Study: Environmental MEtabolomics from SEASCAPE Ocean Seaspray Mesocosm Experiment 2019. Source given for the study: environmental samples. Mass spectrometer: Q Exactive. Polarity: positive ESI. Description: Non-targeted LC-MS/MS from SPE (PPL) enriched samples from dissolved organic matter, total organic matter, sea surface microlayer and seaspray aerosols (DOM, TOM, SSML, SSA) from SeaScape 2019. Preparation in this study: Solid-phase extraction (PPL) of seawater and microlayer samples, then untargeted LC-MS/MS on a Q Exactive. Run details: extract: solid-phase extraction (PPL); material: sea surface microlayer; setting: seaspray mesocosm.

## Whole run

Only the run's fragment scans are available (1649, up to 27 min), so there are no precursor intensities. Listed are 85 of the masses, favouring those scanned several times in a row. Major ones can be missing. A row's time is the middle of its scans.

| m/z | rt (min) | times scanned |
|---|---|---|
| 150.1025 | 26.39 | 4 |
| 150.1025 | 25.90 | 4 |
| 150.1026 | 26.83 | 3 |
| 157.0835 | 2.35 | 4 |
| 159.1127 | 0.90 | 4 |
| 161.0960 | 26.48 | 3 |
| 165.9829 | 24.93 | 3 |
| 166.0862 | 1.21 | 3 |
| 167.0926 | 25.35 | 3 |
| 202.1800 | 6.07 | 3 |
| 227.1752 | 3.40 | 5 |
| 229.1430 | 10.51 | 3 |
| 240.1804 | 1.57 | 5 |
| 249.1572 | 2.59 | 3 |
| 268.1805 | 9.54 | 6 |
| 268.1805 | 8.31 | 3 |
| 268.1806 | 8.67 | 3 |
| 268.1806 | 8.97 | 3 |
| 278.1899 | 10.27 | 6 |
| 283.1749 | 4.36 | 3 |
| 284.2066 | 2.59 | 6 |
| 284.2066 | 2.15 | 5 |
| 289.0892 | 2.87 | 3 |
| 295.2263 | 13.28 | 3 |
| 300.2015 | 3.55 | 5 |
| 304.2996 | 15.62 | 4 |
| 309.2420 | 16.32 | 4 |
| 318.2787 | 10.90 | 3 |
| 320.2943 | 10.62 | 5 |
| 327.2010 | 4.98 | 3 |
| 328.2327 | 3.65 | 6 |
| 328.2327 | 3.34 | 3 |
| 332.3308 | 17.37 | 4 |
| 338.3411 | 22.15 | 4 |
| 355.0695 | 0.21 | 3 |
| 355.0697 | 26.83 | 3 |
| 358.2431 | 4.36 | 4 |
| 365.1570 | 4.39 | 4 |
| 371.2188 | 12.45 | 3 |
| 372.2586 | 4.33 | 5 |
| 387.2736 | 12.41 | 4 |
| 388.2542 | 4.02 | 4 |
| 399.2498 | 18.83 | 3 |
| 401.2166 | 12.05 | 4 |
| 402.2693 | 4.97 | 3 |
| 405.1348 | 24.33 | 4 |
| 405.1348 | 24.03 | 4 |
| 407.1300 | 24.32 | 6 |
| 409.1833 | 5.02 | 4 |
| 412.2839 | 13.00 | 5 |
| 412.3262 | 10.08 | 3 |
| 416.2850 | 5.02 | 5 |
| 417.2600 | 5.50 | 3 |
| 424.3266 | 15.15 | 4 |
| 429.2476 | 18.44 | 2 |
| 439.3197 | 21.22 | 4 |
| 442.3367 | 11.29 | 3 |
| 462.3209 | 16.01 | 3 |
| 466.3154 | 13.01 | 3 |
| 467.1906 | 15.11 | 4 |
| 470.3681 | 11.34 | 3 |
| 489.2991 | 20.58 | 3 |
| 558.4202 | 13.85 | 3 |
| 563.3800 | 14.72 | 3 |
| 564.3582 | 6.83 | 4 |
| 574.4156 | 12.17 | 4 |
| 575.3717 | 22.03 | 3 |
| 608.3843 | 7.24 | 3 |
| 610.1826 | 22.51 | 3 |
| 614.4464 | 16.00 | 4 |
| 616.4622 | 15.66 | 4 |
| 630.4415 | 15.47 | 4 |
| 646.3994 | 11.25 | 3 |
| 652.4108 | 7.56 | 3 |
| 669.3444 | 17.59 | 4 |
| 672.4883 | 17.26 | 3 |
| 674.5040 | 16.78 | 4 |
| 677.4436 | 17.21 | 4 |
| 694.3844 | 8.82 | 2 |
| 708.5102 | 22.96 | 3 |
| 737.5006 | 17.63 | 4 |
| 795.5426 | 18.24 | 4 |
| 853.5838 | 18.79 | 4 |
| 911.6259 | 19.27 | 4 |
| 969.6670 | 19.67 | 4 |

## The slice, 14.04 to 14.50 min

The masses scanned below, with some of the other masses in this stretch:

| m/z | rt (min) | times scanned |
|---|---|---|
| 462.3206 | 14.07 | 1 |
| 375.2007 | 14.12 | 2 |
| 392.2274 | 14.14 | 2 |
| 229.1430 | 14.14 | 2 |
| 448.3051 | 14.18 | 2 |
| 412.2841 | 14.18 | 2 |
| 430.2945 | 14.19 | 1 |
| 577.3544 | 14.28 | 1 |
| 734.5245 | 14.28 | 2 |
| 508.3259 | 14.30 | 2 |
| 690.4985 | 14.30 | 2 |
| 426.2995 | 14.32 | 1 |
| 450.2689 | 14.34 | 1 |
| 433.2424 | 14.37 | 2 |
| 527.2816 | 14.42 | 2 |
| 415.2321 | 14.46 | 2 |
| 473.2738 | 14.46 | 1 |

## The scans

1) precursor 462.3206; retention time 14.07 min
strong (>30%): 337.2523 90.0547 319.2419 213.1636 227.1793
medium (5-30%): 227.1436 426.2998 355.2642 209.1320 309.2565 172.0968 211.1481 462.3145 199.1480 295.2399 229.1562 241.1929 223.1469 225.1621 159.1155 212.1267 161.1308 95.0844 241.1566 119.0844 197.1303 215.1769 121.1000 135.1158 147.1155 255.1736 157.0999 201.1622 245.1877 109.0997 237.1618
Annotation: [M+H-H2O]+, C27H45NO6, CC(NC(=O)CCC(C)C1CCC2C3C(O)CC4CC(O)CCC4(C)C3CC(O)C12C)C(=O)O, Ala-CA [level 2].
Assigned peaks:
  90.0547: C3H8NO2+
  119.0844: C9H11+
  135.1158: C10H15+
  157.0999: C12H13+
  159.1155: C12H15+
  172.0968: C8H14NO3+ (piece *C(C)CCC(=O)NC(C)C(=O)O)
  199.1480: C15H19+
  209.1320: C16H17+
  211.1481: C16H19+
  213.1636: C16H21+
  223.1469: C17H19+
  227.1436: C16H19O+
  227.1793: C17H23+
  309.2565: C23H33+
  319.2419: C24H31+
  337.2523: C24H33O+
  426.2998: C27H40NO3+ (loss of 2 H2O)

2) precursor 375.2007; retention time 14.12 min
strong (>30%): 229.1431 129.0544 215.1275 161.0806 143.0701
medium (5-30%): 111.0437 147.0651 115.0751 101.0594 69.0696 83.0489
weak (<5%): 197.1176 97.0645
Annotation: Ion formula C18H31O8+; adduct and structure open. Likely class: Carboxylic acids and derivatives.
Assigned peaks:
  69.0696: C5H9+
  83.0489: C5H7O+
  101.0594: C5H9O2+
  111.0437: C6H7O2+
  115.0751: C6H11O2+
  129.0544: C6H9O3+
  143.0701: C7H11O3+
  147.0651: C6H11O4+
  161.0806: C7H13O4+
  215.1275: C11H19O4+
  229.1431: C12H21O4+

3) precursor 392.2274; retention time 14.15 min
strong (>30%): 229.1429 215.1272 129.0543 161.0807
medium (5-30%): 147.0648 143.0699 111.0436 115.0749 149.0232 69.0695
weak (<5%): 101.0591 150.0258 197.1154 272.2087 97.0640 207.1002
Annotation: Likely formula C18H30O8 ([M+NH4]+, ion C18H34NO8+). Likely class: Carboxylic acids and derivatives.
Chance of each structure for C18H30O8 [M+NH4]+:
  CC(C)(COC(=O)CCCCCC(=O)O)COC(=O)CCCCC(=O)O (in silico): 0.15
  not listed: 0.85
Assigned peaks:
  69.0695: C5H9+
  101.0591: C5H9O2+
  111.0436: C6H7O2+
  115.0749: C6H11O2+
  129.0543: C6H9O3+
  143.0699: C7H11O3+
  147.0648: C6H11O4+
  149.0232: C8H5O3+
  161.0807: C7H13O4+
  215.1272: C11H19O4+
  229.1429: C12H21O4+

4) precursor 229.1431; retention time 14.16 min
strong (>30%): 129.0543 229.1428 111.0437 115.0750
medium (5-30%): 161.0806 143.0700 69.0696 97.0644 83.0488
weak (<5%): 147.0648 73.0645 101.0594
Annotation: Ion formula C12H21O4+; adduct and structure open.
Assigned peaks:
  69.0696: C5H9+
  83.0488: C5H7O+
  97.0644: C6H9O+
  111.0437: C6H7O2+
  115.0750: C6H11O2+
  129.0543: C6H9O3+
  143.0700: C7H11O3+ (loss of C5H10O)
  161.0806: C7H13O4+ (loss of C5H8)
  229.1428: precursor

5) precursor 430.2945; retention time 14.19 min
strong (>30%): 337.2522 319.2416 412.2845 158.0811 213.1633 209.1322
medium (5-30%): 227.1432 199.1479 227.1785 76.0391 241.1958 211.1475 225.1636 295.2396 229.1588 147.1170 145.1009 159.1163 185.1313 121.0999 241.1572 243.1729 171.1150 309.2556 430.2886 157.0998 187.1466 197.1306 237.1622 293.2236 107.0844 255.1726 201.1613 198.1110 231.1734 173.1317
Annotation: Putatively glycocholic acid (C26H43NO6, [M+H-2H2O]+): CC(CCC(=O)NCC(=O)O)C1CCC2C3C(O)CC4CC(O)CCC4(C)C3CC(O)C12C. (Lipids and lipid-like molecules > Steroids and steroid derivatives).
Assigned peaks:
  76.0391: C2H6NO2+
  107.0844: C8H11+
  145.1009: C11H13+
  147.1170: C11H15+
  158.0811: C7H12NO3+ (piece *C(C)CCC(=O)NCC(=O)O)
  159.1163: C12H15+
  173.1317: C13H17+
  185.1313: C14H17+
  199.1479: C15H19+
  209.1322: C16H17+
  211.1475: C16H19+
  213.1633: C16H21+
  225.1636: C17H21+
  227.1432: C16H19O+
  227.1785: C17H23+
  229.1588: C16H21O+
  319.2416: C24H31+
  337.2522: C24H33O+ (loss of C2H7NO3)
  412.2845: C26H38NO3+ (loss of H2O)

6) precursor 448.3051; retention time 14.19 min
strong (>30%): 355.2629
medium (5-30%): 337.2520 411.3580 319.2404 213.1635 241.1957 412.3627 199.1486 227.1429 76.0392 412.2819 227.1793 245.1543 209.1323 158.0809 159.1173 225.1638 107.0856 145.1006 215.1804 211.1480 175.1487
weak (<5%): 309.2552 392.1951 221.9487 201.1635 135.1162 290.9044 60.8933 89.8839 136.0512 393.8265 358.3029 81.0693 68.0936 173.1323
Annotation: Appears at about the same time as scan 5, and the two masses fit one molecule, C26H43NO6, as [M+H-2H2O]+ there and [M+H-H2O]+ here. So this ion is probably C26H42NO5+.
Assigned peaks:
  76.0392: C2H6NO2+
  107.0856: C8H11+
  145.1006: C11H13+
  158.0809: C7H12NO3+
  159.1173: C12H15+
  175.1487: C13H19+
  199.1486: C15H19+
  209.1323: C16H17+
  211.1480: C16H19+
  213.1635: C16H21+
  225.1638: C17H21+
  227.1429: C16H19O+
  227.1793: C17H23+
  319.2404: C24H31+
  337.2520: C24H33O+
  355.2629: C24H35O2+ (loss of C2H7NO3)

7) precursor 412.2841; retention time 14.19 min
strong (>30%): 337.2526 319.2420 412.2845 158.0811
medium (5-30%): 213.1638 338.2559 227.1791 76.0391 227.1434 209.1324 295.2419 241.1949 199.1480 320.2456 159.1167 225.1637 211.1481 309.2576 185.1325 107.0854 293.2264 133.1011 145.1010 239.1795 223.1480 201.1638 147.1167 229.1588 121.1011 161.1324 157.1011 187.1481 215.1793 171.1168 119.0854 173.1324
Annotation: Likely formula C26H41NO5 ([M+H-2H2O]+, ion C26H38NO3+). Likely class: Steroids and steroid derivatives.
Assigned peaks:
  76.0391: C2H6NO2+
  107.0854: C8H11+
  119.0854: C9H11+
  121.1011: C9H13+
  133.1011: C10H13+
  145.1010: C11H13+
  147.1167: C11H15+
  157.1011: C12H13+
  158.0811: C7H12NO3+
  159.1167: C12H15+
  161.1324: C12H17+
  171.1168: C13H15+
  173.1324: C13H17+
  185.1325: C14H17+
  187.1481: C14H19+
  199.1480: C15H19+
  201.1638: C15H21+
  209.1324: C16H17+
  211.1481: C16H19+
  213.1638: C16H21+
  215.1793: C16H23+
  223.1480: C17H19+
  225.1637: C17H21+
  227.1434: C16H19O+
  227.1791: C17H23+
  229.1588: C16H21O+
  239.1795: C18H23+
  241.1949: C18H25+
  293.2264: C22H29+
  295.2419: C22H31+
  309.2576: C23H33+
  319.2420: C24H31+ (loss of C2H7NO3)
  337.2526: C24H33O+ (loss of C2H5NO2)
  412.2845: precursor

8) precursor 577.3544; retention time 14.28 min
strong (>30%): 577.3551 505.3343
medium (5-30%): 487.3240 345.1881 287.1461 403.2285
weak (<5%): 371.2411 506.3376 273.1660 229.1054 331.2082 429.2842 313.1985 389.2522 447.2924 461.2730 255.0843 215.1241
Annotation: Likely formula C27H54O11 ([M+Na]+, ion C27H54NaO11+).
Chance of each structure for C27H54O11 [M+Na]+:
  CC(O)COC(C)COC(C)COC(C)COC(C)COC(C)COC(C)COC(C)COCCC(=O)O: 0.25
  CC(CO)OCC(C)OCC(C)OCC(C)OCC(C)OCC(C)OCC(C)OCC(C)OCCC(=O)O (in silico): 0.05
  not listed: 0.70
Assigned peaks:
  273.1660: C12H26NaO5+
  287.1461: C12H24NaO6+
  331.2082: C15H32NaO6+
  345.1881: C15H30NaO7+
  403.2285: C18H36NaO8+
  487.3240: C24H48NaO8+ (loss of C3H6O3)
  505.3343: C24H50NaO9+ (loss of C3H4O2)
  577.3551: precursor

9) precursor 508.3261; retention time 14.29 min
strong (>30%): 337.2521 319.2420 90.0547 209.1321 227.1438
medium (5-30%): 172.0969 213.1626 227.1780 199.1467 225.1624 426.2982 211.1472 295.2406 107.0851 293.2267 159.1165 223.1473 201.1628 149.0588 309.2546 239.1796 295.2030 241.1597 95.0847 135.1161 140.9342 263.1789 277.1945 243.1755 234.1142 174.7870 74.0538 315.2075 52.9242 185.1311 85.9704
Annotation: Likely formula C28H45NO7 ([M+H]+, ion C28H46NO7+).

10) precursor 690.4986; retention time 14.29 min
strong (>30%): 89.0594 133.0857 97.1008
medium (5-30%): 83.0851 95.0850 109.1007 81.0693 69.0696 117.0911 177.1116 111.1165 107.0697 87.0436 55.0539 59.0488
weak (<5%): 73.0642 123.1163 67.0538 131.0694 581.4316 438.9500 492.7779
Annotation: Likely formula C33H68O13 ([M+NH4]+, ion C33H72NO13+). Likely class: Organooxygen compounds.
Chance of each structure for C33H68O13 [M+NH4]+:
  OCCCCCCCCCCCOCCOCCOCCOCCOCCOCCOCCOCCOCCOCCOCCO (in silico): 0.11
  not listed: 0.89
Assigned peaks:
  55.0539: C4H7+
  59.0488: C3H7O+
  69.0696: C5H9+
  73.0642: C4H9O+
  81.0693: C6H9+
  83.0851: C6H11+
  87.0436: C4H7O2+
  89.0594: C4H9O2+
  95.0850: C7H11+
  97.1008: C7H13+
  107.0697: C4H11O3+
  109.1007: C8H13+
  111.1165: C8H15+
  117.0911: C6H13O2+
  123.1163: C9H15+
  133.0857: C6H13O3+
  177.1116: C8H17O4+

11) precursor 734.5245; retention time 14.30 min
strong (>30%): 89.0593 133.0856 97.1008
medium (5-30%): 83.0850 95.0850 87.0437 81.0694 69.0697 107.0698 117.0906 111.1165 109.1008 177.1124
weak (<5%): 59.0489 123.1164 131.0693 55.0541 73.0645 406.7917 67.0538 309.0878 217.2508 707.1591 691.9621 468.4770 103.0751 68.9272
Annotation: Likely formula C35H72O14 ([M+NH4]+, ion C35H76NO14+).
Assigned peaks:
  55.0541: C4H7+
  59.0489: C3H7O+
  69.0697: C5H9+
  73.0645: C4H9O+
  81.0694: C6H9+
  83.0850: C6H11+
  87.0437: C4H7O2+
  89.0593: C4H9O2+
  95.0850: C7H11+
  97.1008: C7H13+
  107.0698: C4H11O3+
  109.1008: C8H13+
  111.1165: C8H15+
  117.0906: C6H13O2+
  123.1164: C9H15+
  131.0693: C6H11O3+
  133.0856: C6H13O3+
  177.1124: C8H17O4+

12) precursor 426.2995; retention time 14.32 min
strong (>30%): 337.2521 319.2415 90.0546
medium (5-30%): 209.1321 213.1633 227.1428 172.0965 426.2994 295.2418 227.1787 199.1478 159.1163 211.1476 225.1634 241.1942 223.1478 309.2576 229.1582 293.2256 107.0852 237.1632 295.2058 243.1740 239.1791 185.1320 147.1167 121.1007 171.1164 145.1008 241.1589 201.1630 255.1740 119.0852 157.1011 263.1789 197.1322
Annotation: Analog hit: Ala-DCA | CC(NC(=O)CCC(C)C1CCC2C3CCC4CC(O)CCC4(C)C3CC(O)C12C)C(=O)O | [M+H-2H2O]+ | delta -2.0157 | -H2. Ion formula C27H40NO3+. Treat the relationship as a lead only.
Assigned peaks:
  90.0546: C3H8NO2+
  107.0852: C8H11+
  119.0852: C9H11+
  121.1007: C9H13+
  145.1008: C11H13+
  147.1167: C11H15+
  157.1011: C12H13+
  159.1163: C12H15+
  171.1164: C13H15+
  172.0965: C8H14NO3+
  185.1320: C14H17+
  197.1322: C15H17+
  199.1478: C15H19+
  201.1630: C15H21+
  209.1321: C16H17+
  211.1476: C16H19+
  213.1633: C16H21+
  223.1478: C17H19+
  225.1634: C17H21+
  227.1428: C16H19O+
  227.1787: C17H23+
  229.1582: C16H21O+
  237.1632: C18H21+
  239.1791: C18H23+
  241.1589: C17H21O+
  241.1942: C18H25+
  243.1740: C17H23O+
  255.1740: C18H23O+
  263.1789: C20H23+
  295.2058: C21H27O+
  295.2418: C22H31+
  319.2415: C24H31+
  337.2521: C24H33O+ (loss of C3H7NO2)
  426.2994: precursor

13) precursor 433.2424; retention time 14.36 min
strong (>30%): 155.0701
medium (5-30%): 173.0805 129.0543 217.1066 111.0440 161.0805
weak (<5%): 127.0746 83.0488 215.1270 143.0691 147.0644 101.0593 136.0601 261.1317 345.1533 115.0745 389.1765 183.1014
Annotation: Tentative composition C21H37O9+.
Assigned peaks:
  111.0440: C6H7O2+
  127.0746: C7H11O2+
  129.0543: C6H9O3+
  155.0701: C8H11O3+
  161.0805: C7H13O4+
  173.0805: C8H13O4+
  217.1066: C10H17O5+

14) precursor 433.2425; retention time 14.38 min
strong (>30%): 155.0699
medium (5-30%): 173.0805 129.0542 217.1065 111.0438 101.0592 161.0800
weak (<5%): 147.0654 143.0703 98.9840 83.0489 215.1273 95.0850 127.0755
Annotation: Tentative composition C21H37O9+.
Assigned peaks:
  83.0489: C5H7O+
  101.0592: C5H9O2+
  111.0438: C6H7O2+
  129.0542: C6H9O3+
  143.0703: C7H11O3+
  147.0654: C6H11O4+
  155.0699: C8H11O3+
  161.0800: C7H13O4+
  173.0805: C8H13O4+
  217.1065: C10H17O5+

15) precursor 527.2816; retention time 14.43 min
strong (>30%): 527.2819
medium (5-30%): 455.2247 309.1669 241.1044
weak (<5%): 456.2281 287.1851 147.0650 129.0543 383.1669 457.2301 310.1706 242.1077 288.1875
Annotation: Likely formula C25H44O10 ([M+Na]+, ion C25H44NaO10+).
Chance of each structure for C25H44O10 [M+Na]+:
  CCC(O)COC(=O)CCCCC(=O)OCC(C)(C)COC(=O)CCCCC(=O)OCC(O)CC (in silico): 0.09
  CC(C)(COC(=O)CCCCC(=O)OCCCCO)COC(=O)CCCCC(=O)OCCCCO (in silico): 0.03
  not listed: 0.88
Assigned peaks:
  129.0543: C6H9O3+
  147.0650: C6H11O4+
  241.1044: C10H18NaO5+
  287.1851: C15H27O5+
  309.1669: C15H26NaO5+
  383.1669: C17H28NaO8+
  455.2247: C21H36NaO9+ (loss of C4H8O)
  527.2819: precursor

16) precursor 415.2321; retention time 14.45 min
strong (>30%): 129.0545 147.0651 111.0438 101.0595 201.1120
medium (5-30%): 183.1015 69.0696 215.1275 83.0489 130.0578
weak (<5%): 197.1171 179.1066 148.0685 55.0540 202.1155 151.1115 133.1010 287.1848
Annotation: Likely formula C21H34O8 ([M+H]+, ion C21H35O8+).
Assigned peaks:
  69.0696: C5H9+
  83.0489: C5H7O+
  101.0595: C5H9O2+
  111.0438: C6H7O2+
  129.0545: C6H9O3+
  147.0651: C6H11O4+
  179.1066: C11H15O2+
  183.1015: C10H15O3+
  197.1171: C11H17O3+
  201.1120: C10H17O4+
  215.1275: C11H19O4+

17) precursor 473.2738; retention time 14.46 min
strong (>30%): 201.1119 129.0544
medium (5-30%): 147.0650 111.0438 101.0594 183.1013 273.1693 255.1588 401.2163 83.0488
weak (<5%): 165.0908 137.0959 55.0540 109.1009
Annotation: Tentative formulas, best first: C24H41O9+, score 0.88. Assuming C24H41O9+: fragments: 401.2163 C20H33O8+, 273.1693 C14H25O5+, 255.1588 C14H23O4+, 201.1119 C10H17O4+, 183.1013 C10H15O3+, 165.0908 C10H13O2+, 147.0650 C6H11O4+, 137.0959 C9H13O+, 129.0544 C6H9O3+, 111.0438 C6H7O2+, 101.0594 C5H9O2+, 83.0488 C5H7O+. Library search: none.

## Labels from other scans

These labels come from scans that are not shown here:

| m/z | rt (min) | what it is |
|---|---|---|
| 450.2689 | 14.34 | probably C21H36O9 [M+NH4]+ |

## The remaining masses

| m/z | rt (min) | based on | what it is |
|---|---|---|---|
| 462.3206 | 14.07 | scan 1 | putatively Ala-CA, C27H45NO6 [M+H-H2O]+ |
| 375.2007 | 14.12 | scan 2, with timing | probably [M+H]+ of the molecule that gives 392.2274 (C18H30O8) |
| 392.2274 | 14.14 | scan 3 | probably C18H30O8 [M+NH4]+ |
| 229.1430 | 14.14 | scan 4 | C12H21O4+ |
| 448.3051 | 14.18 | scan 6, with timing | probably [M+H-H2O]+ of the molecule that gives 430.2945 (putatively glycocholic acid) |
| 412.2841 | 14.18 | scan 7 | probably C26H41NO5 [M+H-2H2O]+ |
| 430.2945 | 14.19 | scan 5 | putatively glycocholic acid, C26H43NO6 [M+H-2H2O]+ |
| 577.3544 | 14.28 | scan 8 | probably C27H54O11 [M+Na]+ |
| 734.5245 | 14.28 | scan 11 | probably C35H72O14 [M+NH4]+ |
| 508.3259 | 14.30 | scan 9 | probably C28H45NO7 [M+H]+ |
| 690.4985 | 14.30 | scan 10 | probably C33H68O13 [M+NH4]+ |
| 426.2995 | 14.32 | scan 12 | C27H40NO3+ |
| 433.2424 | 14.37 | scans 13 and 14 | tentatively C21H37O9+ |
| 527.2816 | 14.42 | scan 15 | probably C25H44O10 [M+Na]+ |
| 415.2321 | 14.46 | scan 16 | probably C21H34O8 [M+H]+ |
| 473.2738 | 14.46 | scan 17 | unknown |

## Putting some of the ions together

- At 14.14 min, 2 masses probably come from one molecule, C18H30O8: 392.2274 [M+NH4]+ and 375.2007 [M+H]+.
- At 14.19 min, 2 masses probably come from one molecule, putatively glycocholic acid (C26H43NO6): 430.2945 [M+H-2H2O]+ and 448.3051 [M+H-H2O]+.